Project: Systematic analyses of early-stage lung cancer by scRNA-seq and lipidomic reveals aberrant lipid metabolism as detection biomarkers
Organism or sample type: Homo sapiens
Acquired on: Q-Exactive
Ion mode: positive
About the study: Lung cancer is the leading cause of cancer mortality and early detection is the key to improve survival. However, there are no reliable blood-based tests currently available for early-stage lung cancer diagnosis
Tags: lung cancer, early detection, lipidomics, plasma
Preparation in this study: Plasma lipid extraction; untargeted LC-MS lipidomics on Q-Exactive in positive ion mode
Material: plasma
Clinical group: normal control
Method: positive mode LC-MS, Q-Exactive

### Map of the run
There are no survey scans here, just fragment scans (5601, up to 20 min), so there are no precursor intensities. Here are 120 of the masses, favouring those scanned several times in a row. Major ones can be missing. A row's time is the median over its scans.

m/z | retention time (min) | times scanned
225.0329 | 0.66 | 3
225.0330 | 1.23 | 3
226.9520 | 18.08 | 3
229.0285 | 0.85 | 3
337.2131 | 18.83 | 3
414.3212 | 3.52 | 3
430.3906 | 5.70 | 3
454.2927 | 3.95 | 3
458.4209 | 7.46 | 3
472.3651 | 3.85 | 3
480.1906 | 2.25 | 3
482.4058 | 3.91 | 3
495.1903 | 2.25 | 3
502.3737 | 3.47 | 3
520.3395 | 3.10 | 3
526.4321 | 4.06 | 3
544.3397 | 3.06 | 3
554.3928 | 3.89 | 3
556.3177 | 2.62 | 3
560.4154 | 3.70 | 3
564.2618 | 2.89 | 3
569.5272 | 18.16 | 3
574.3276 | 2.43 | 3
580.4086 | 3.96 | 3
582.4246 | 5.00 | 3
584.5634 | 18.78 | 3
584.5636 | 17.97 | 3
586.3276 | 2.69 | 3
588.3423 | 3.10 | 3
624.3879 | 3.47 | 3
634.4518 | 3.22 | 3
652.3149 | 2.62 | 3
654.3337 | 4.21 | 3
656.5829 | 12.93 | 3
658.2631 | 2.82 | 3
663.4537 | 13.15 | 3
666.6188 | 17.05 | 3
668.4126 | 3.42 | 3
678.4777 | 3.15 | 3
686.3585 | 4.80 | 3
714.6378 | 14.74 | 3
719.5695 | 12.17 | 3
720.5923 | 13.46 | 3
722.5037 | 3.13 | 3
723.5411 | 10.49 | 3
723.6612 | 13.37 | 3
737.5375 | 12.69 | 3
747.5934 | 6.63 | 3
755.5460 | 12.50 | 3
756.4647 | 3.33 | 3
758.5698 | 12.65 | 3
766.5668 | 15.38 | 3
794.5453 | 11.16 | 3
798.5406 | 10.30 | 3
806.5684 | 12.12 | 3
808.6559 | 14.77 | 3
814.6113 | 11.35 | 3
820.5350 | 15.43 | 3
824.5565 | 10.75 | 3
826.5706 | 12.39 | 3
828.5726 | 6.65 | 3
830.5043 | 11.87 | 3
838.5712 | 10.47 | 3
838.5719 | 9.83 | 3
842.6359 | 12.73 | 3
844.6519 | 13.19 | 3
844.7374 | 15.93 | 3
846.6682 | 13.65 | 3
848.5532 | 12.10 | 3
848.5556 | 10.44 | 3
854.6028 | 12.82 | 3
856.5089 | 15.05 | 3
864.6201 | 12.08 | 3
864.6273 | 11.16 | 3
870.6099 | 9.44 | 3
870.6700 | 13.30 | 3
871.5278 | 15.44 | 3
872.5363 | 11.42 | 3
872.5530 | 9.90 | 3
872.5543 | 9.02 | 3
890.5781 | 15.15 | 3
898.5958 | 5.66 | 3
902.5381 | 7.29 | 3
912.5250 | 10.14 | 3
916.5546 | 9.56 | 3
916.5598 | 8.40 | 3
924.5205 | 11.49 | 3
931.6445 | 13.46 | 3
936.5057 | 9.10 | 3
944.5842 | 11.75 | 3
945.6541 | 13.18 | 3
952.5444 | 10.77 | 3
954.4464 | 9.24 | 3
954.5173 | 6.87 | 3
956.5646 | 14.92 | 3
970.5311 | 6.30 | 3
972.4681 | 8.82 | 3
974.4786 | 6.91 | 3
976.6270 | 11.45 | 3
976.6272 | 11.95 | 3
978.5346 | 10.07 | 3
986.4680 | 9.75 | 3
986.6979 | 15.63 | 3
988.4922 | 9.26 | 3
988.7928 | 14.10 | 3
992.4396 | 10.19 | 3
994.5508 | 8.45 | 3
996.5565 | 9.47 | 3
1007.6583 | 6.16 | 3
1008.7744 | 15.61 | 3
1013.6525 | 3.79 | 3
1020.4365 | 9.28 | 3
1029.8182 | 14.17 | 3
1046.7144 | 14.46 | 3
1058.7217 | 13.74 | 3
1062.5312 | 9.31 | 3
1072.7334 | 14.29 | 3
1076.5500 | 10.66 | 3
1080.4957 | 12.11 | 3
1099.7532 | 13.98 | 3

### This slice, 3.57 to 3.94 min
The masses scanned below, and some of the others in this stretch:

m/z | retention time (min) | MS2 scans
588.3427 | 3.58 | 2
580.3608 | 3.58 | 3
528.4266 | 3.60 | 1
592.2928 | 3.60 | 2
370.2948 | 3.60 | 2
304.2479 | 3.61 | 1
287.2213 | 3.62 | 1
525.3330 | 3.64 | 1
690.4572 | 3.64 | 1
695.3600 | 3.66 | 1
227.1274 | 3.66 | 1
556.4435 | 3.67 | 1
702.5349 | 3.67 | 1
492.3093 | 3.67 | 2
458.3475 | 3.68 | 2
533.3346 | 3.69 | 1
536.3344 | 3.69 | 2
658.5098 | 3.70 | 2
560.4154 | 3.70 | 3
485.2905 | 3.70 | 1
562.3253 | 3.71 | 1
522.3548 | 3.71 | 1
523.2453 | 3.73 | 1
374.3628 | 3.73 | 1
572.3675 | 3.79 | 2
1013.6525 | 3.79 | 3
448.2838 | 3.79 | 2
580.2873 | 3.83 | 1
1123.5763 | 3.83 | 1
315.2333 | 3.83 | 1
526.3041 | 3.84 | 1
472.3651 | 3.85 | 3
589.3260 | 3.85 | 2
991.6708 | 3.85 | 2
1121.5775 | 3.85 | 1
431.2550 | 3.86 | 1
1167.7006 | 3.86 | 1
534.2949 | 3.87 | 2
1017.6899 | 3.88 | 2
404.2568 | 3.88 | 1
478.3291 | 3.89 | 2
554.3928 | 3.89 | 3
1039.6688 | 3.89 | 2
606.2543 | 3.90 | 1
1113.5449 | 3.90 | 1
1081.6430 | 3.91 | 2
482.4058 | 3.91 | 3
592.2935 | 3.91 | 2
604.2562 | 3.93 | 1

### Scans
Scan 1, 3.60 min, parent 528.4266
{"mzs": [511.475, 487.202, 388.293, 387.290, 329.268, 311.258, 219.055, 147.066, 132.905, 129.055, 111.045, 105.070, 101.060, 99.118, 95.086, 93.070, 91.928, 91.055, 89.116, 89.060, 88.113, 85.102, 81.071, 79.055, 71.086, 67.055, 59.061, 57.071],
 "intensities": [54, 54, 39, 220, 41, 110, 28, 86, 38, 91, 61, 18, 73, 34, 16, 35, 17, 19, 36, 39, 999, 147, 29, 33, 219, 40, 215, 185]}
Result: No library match. Formula: undetermined. Fragments with one fitting formula: 88.113 C5H14N+, 85.102 C6H13+, 71.086 C5H11+, 59.061 C2H7N2+, 57.071 C4H9+.

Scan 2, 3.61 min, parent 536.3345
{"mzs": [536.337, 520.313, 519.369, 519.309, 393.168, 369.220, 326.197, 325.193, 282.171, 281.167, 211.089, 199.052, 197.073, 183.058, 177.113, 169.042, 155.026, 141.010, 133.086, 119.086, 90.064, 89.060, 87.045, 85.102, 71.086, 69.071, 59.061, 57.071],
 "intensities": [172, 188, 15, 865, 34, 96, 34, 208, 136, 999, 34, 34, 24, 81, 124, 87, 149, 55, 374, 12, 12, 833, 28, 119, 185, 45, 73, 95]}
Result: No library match. Formula: undetermined. Losses from the precursor: NH3 to 519.309. Fragments with one fitting formula: 89.060 C4H9O2+, 85.102 C6H13+, 71.086 C5H11+, 59.061 C2H7N2+, 57.071 C4H9+. Often a marker: 89.060 (polyethylene glycol unit); isomers are possible.

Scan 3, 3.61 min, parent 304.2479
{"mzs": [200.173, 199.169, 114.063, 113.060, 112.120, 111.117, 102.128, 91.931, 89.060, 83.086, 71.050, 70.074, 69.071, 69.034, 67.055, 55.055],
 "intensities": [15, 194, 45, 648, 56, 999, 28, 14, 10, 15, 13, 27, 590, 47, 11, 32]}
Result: Tentatively 2,2,4-Trimethyl-1,3-pentadienol diisobutyrate, CC(C)C(=O)OCC(C)(C)C(OC(=O)C(C)C)C(C)C (C16H30O4, [M+NH4]+). (p = 0.69).
Ranked candidates for C16H30O4 [M+NH4]+:
0.69 2,2,4-Trimethyl-1,3-pentadienol diisobutyrate, CC(C)C(=O)OCC(C)(C)C(OC(=O)C(C)C)C(C)C
0.05 (3-butanoyloxy-2,2,4-trimethylpentyl) butanoate, CCCC(=O)OCC(C)(C)C(OC(=O)CCC)C(C)C
0.05 2,4,4-trimethylpentane-1,3-diyl bis(2-methylpropanoate), CC(C)C(=O)OCC(C)C(OC(=O)C(C)C)C(C)(C)C
0.03 CCCC(=O)OC(C(C)C)C(C)(C)COC(=O)C(C)C
0.18 none of these

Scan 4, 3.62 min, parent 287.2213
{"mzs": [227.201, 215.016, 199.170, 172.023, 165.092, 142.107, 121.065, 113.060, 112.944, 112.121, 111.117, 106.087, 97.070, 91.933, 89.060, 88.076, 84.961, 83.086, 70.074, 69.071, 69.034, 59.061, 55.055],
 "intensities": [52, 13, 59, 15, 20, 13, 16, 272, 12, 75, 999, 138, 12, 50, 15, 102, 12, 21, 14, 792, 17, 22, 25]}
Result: Appears at about the same time as scan 3, and the two masses fit one molecule, C16H30O4, as [M+NH4]+ there and [M+H]+ here. Likely 2,2,4-Trimethyl-1,3-pentadienol diisobutyrate, CC(C)C(=O)OCC(C)(C)C(OC(=O)C(C)C)C(C)C (C16H30O4, [M+H]+). (p = 0.90). Likely class: Carboxylic acids and derivatives.
Ranked candidates for C16H30O4 [M+H]+:
0.90 2,2,4-Trimethyl-1,3-pentadienol diisobutyrate, CC(C)C(=O)OCC(C)(C)C(OC(=O)C(C)C)C(C)C
0.10 none of these

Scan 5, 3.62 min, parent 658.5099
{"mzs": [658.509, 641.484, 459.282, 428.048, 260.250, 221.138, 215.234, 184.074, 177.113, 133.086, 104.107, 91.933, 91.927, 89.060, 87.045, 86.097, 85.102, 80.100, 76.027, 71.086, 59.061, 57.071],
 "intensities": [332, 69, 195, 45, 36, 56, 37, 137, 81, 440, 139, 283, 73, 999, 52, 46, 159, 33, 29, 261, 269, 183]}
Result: Best ion formula, uncertain: C33H72NO11+. (p = 0.72).
Ranked candidates for C33H68O11 [M+NH4]+:
0.22 C13-Alcohol-10-ethoxylate, CCCCCCCCCCCCCOCCOCCOCCOCCOCCOCCOCCOCCOCCOCCO
0.16 CCCCCCCCCCCC(C)OCCOCCOCCOCCOCCOCCOCCOCCOCCOCCO
0.62 none of these

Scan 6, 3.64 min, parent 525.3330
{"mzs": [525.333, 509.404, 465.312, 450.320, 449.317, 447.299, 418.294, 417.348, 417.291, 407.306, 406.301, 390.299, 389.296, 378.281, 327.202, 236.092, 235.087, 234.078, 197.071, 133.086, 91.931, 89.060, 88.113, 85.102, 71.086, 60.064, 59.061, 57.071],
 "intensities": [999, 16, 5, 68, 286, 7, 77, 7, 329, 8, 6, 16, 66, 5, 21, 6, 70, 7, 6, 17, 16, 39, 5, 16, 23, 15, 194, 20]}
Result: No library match. Formula: undetermined. Fragments with one fitting formula: 89.060 C4H9O2+, 71.086 C5H11+, 59.061 C2H7N2+, 57.071 C4H9+.

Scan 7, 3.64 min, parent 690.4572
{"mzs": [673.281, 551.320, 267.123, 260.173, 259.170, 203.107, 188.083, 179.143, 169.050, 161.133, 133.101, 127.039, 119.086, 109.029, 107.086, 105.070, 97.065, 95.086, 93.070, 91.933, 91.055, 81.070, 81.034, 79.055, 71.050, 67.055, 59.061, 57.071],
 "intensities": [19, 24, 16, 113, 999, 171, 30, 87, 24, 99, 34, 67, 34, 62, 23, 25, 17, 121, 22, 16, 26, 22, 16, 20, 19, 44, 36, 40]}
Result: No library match. Formula: undetermined. Fragments with one fitting formula: 161.133 C12H17+, 95.086 C7H11+.

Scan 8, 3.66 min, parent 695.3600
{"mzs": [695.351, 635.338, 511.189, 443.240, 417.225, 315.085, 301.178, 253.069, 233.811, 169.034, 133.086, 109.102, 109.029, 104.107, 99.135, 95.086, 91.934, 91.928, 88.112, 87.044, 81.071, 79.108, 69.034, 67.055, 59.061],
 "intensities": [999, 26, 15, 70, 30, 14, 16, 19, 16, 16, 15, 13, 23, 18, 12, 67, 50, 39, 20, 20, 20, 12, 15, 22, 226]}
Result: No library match. Formula: undetermined. Fragments with one fitting formula: 95.086 C7H11+, 87.044 C4H7O2+, 81.071 C6H9+, 67.055 C5H7+, 59.061 C2H7N2+.

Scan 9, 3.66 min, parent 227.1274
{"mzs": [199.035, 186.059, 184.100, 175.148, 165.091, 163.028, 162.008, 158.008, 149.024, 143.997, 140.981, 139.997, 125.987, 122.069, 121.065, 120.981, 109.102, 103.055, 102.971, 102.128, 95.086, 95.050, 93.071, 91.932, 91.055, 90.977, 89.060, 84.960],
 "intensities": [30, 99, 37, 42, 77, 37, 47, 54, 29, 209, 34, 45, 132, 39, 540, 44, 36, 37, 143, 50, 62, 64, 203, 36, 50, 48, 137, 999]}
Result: Ion formula C12H19O4+; adduct and structure open. May be an in-source fragment. Much of the strong signal is not assigned to this ion.

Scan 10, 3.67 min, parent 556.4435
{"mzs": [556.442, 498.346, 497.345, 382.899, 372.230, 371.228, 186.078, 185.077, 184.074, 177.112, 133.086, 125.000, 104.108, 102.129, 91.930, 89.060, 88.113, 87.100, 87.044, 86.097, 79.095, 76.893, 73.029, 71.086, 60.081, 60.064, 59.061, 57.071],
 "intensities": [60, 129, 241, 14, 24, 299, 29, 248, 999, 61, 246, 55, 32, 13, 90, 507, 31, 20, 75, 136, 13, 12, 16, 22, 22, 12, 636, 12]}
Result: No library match. Formula: undetermined. Fragments with one fitting formula: 89.060 C4H9O2+, 87.044 C4H7O2+, 86.097 C5H12N+, 59.061 C2H7N2+. Often a marker: 89.060 (polyethylene glycol unit); isomers are possible.

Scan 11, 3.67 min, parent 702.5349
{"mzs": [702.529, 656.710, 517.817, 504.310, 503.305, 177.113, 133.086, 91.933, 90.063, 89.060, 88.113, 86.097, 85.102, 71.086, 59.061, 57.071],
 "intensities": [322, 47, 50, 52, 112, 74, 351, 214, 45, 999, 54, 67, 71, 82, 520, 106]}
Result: Likely formula C35H72O12 ([M+NH4]+, ion C35H76NO12+). (p = 0.78). Likely class: Organooxygen compounds. A better scan would help confirm this.
Ranked candidates for C35H72O12 [M+NH4]+:
0.36 CCCCCCCCCCCCCOCCOCCOCCOCCOCCOCCOCCOCCOCCOCCOCCO
0.08 CC(C)CCCCCCCCCCOCCOCCOCCOCCOCCOCCOCCOCCOCCOCCOCCO
0.56 none of these

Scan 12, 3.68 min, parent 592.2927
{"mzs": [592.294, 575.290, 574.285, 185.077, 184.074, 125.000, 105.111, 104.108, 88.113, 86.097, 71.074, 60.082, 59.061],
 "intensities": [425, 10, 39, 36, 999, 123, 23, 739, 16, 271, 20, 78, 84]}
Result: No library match. Formula: undetermined. Fragments with one fitting formula: 104.108 C5H14NO+, 86.097 C5H12N+, 60.082 C3H10N+, 59.061 C2H7N2+. Often a marker: 104.108 (choline); isomers are possible.

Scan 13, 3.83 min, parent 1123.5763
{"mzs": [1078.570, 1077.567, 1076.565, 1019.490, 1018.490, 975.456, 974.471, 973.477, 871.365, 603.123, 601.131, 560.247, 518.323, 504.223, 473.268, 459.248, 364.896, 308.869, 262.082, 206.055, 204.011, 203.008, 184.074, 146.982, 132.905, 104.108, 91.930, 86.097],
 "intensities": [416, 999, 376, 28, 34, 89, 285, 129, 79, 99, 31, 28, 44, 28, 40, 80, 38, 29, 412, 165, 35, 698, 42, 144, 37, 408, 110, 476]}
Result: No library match. Formula: undetermined. Fragments with one fitting formula: 104.108 C5H14NO+, 86.097 C5H12N+. Often a marker: 104.108 (choline); isomers are possible.

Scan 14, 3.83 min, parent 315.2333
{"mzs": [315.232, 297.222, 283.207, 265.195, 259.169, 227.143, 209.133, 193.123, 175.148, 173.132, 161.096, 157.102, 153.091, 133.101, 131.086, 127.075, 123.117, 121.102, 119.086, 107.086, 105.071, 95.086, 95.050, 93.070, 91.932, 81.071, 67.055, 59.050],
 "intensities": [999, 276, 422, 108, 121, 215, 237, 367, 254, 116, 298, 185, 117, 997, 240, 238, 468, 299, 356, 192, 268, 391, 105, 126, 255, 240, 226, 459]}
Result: Likely formula C21H30O2 ([M+H]+, ion C21H31O2+). (p = 0.78).
Ranked candidates:
0.13 COC(=O)C=C(C)C=CC=C(C)C=CC1C(C)=CCCC1(C)C as [M+H]+ (in silico)
0.05 COC(=O)C=C(C)C=CC=C(C)C=CC1C(C)C(O)CCC1(C)C as [M+H-H2O]+
0.04 COC(C)C1=C(C=CC(C)=CC=CC(C)=CC=O)C(C)(C)CC1 as [M+H]+
0.78 none of these

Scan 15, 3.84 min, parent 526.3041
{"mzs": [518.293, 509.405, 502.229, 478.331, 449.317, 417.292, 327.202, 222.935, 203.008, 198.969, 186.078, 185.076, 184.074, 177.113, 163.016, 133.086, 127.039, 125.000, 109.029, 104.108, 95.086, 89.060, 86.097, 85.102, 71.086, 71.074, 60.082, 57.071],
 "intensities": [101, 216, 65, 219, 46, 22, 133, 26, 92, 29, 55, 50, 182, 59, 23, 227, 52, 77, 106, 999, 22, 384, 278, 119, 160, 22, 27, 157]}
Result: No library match. Formula: undetermined. Fragments with one fitting formula: 104.108 C5H14NO+, 89.060 C4H9O2+, 86.097 C5H12N+, 71.086 C5H11+, 57.071 C4H9+. Often a marker: 104.108 (choline), 89.060 (polyethylene glycol unit); isomers are possible.

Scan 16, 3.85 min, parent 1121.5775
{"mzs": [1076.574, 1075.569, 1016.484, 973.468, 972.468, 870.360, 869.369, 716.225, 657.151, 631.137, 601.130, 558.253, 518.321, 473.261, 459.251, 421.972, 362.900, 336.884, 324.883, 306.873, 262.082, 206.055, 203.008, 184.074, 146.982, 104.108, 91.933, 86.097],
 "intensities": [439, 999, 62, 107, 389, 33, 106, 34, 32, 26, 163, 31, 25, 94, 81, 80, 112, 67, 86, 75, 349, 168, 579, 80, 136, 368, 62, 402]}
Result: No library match. Formula: undetermined. Fragments with one fitting formula: 104.108 C5H14NO+, 86.097 C5H12N+. Often a marker: 104.108 (choline); isomers are possible.

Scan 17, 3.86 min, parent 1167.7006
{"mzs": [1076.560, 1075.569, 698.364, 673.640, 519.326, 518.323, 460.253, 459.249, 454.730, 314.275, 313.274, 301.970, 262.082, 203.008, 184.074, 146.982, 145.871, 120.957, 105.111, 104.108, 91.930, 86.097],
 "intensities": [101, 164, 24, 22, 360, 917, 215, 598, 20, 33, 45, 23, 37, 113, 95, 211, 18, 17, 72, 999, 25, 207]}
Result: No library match. Formula: undetermined. Fragments with one fitting formula: 104.108 C5H14NO+, 86.097 C5H12N+. Often a marker: 104.108 (choline); isomers are possible.

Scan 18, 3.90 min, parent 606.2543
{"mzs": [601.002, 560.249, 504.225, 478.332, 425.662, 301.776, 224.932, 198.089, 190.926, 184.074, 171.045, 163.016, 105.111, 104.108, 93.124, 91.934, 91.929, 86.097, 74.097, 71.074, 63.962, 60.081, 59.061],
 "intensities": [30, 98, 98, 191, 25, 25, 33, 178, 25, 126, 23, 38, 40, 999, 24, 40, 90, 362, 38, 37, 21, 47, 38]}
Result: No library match. Formula: undetermined. Fragments with one fitting formula: 104.108 C5H14NO+, 86.097 C5H12N+. Often a marker: 104.108 (choline); isomers are possible.

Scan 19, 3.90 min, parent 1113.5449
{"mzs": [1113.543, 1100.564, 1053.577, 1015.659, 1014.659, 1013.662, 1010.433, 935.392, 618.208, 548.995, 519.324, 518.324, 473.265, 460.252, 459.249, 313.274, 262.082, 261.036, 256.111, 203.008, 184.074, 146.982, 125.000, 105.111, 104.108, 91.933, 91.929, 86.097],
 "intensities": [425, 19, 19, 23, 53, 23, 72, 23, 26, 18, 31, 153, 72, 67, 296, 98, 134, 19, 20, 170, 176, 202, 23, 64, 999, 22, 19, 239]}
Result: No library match. Formula: undetermined. Fragments with one fitting formula: 104.108 C5H14NO+, 86.097 C5H12N+. Often a marker: 104.108 (choline); isomers are possible.

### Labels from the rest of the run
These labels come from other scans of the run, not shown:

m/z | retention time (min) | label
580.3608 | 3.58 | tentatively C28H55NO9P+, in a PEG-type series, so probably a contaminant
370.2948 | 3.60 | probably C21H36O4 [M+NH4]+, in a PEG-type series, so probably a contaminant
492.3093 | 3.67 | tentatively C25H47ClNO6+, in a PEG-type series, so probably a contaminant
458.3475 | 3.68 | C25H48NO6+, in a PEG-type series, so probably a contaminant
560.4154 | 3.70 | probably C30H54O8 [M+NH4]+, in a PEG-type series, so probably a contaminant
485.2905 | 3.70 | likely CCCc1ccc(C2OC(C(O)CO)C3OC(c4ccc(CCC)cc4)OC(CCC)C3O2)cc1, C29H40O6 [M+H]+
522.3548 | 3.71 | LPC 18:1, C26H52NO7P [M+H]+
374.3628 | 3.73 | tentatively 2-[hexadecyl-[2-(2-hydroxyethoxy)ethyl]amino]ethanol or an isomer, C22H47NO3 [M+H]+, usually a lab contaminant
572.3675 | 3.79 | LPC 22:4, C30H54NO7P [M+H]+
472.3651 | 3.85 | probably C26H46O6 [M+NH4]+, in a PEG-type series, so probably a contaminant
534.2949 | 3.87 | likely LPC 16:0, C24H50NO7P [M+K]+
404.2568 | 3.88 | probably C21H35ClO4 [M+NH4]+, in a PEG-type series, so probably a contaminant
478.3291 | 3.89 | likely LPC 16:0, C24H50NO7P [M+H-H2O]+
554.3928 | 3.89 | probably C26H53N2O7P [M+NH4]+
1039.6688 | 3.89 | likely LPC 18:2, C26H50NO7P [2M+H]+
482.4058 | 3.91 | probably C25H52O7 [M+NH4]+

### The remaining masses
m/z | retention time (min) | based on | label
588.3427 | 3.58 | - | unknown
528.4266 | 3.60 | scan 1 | unknown
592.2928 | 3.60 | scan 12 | unknown
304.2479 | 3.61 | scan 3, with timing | probably [M+NH4]+ of the molecule that gives 287.2213 (C16H30O4), usually a lab contaminant
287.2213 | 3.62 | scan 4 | likely 2,2,4-Trimethyl-1,3-pentadienol diisobutyrate, C16H30O4 [M+H]+, usually a lab contaminant
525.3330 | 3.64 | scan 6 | unknown
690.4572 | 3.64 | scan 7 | unknown
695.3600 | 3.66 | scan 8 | unknown
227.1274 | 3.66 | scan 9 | probably C12H19O4+ (the spectrum may be mixed)
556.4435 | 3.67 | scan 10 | unknown
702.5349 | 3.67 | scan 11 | probably C35H72O12 [M+NH4]+
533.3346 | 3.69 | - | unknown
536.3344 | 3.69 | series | likely a PEG-type polymer or detergent, in a series 44.026 Da apart in neutral mass
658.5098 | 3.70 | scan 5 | tentatively C33H72NO11+
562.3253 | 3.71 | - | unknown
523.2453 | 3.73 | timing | probably [M+K]+ of the molecule that gives 485.2905 (C29H40O6)
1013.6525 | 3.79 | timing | probably [2M+Na]+ of the molecule that gives 534.2949 (likely LPC 16:0)
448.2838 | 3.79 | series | likely a PEG-type polymer or detergent, in a series 44.026 Da apart in neutral mass
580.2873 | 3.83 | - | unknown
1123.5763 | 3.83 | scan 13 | unknown
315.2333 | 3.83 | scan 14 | probably C21H30O2 [M+H]+
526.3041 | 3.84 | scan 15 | unknown
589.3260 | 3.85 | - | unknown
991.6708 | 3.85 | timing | probably [2M+H]+ of the molecule that gives 534.2949 (likely LPC 16:0)
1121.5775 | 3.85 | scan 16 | unknown
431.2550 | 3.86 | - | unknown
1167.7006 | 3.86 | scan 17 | unknown
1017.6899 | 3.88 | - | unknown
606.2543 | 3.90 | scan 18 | unknown
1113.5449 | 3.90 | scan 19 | unknown
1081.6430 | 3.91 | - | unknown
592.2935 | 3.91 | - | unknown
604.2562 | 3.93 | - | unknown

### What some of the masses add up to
- At 3.62 min, 2 masses probably come from one molecule, likely 2,2,4-Trimethyl-1,3-pentadienol diisobutyrate (C16H30O4), usually a lab contaminant: 287.2213 [M+H]+ and 304.2479 [M+NH4]+.
- At 3.70 min, 2 masses probably come from one molecule, likely CCCc1ccc(C2OC(C(O)CO)C3OC(c4ccc(CCC)cc4)OC(CCC)C3O2)cc1 (C29H40O6): 485.2905 [M+H]+ and 523.2453 [M+K]+.
- At 3.87 min, 3 masses probably come from one molecule, likely LPC 16:0 (C24H50NO7P): 534.2949 [M+K]+, 991.6708 [2M+H]+ and 1013.6525 [2M+Na]+.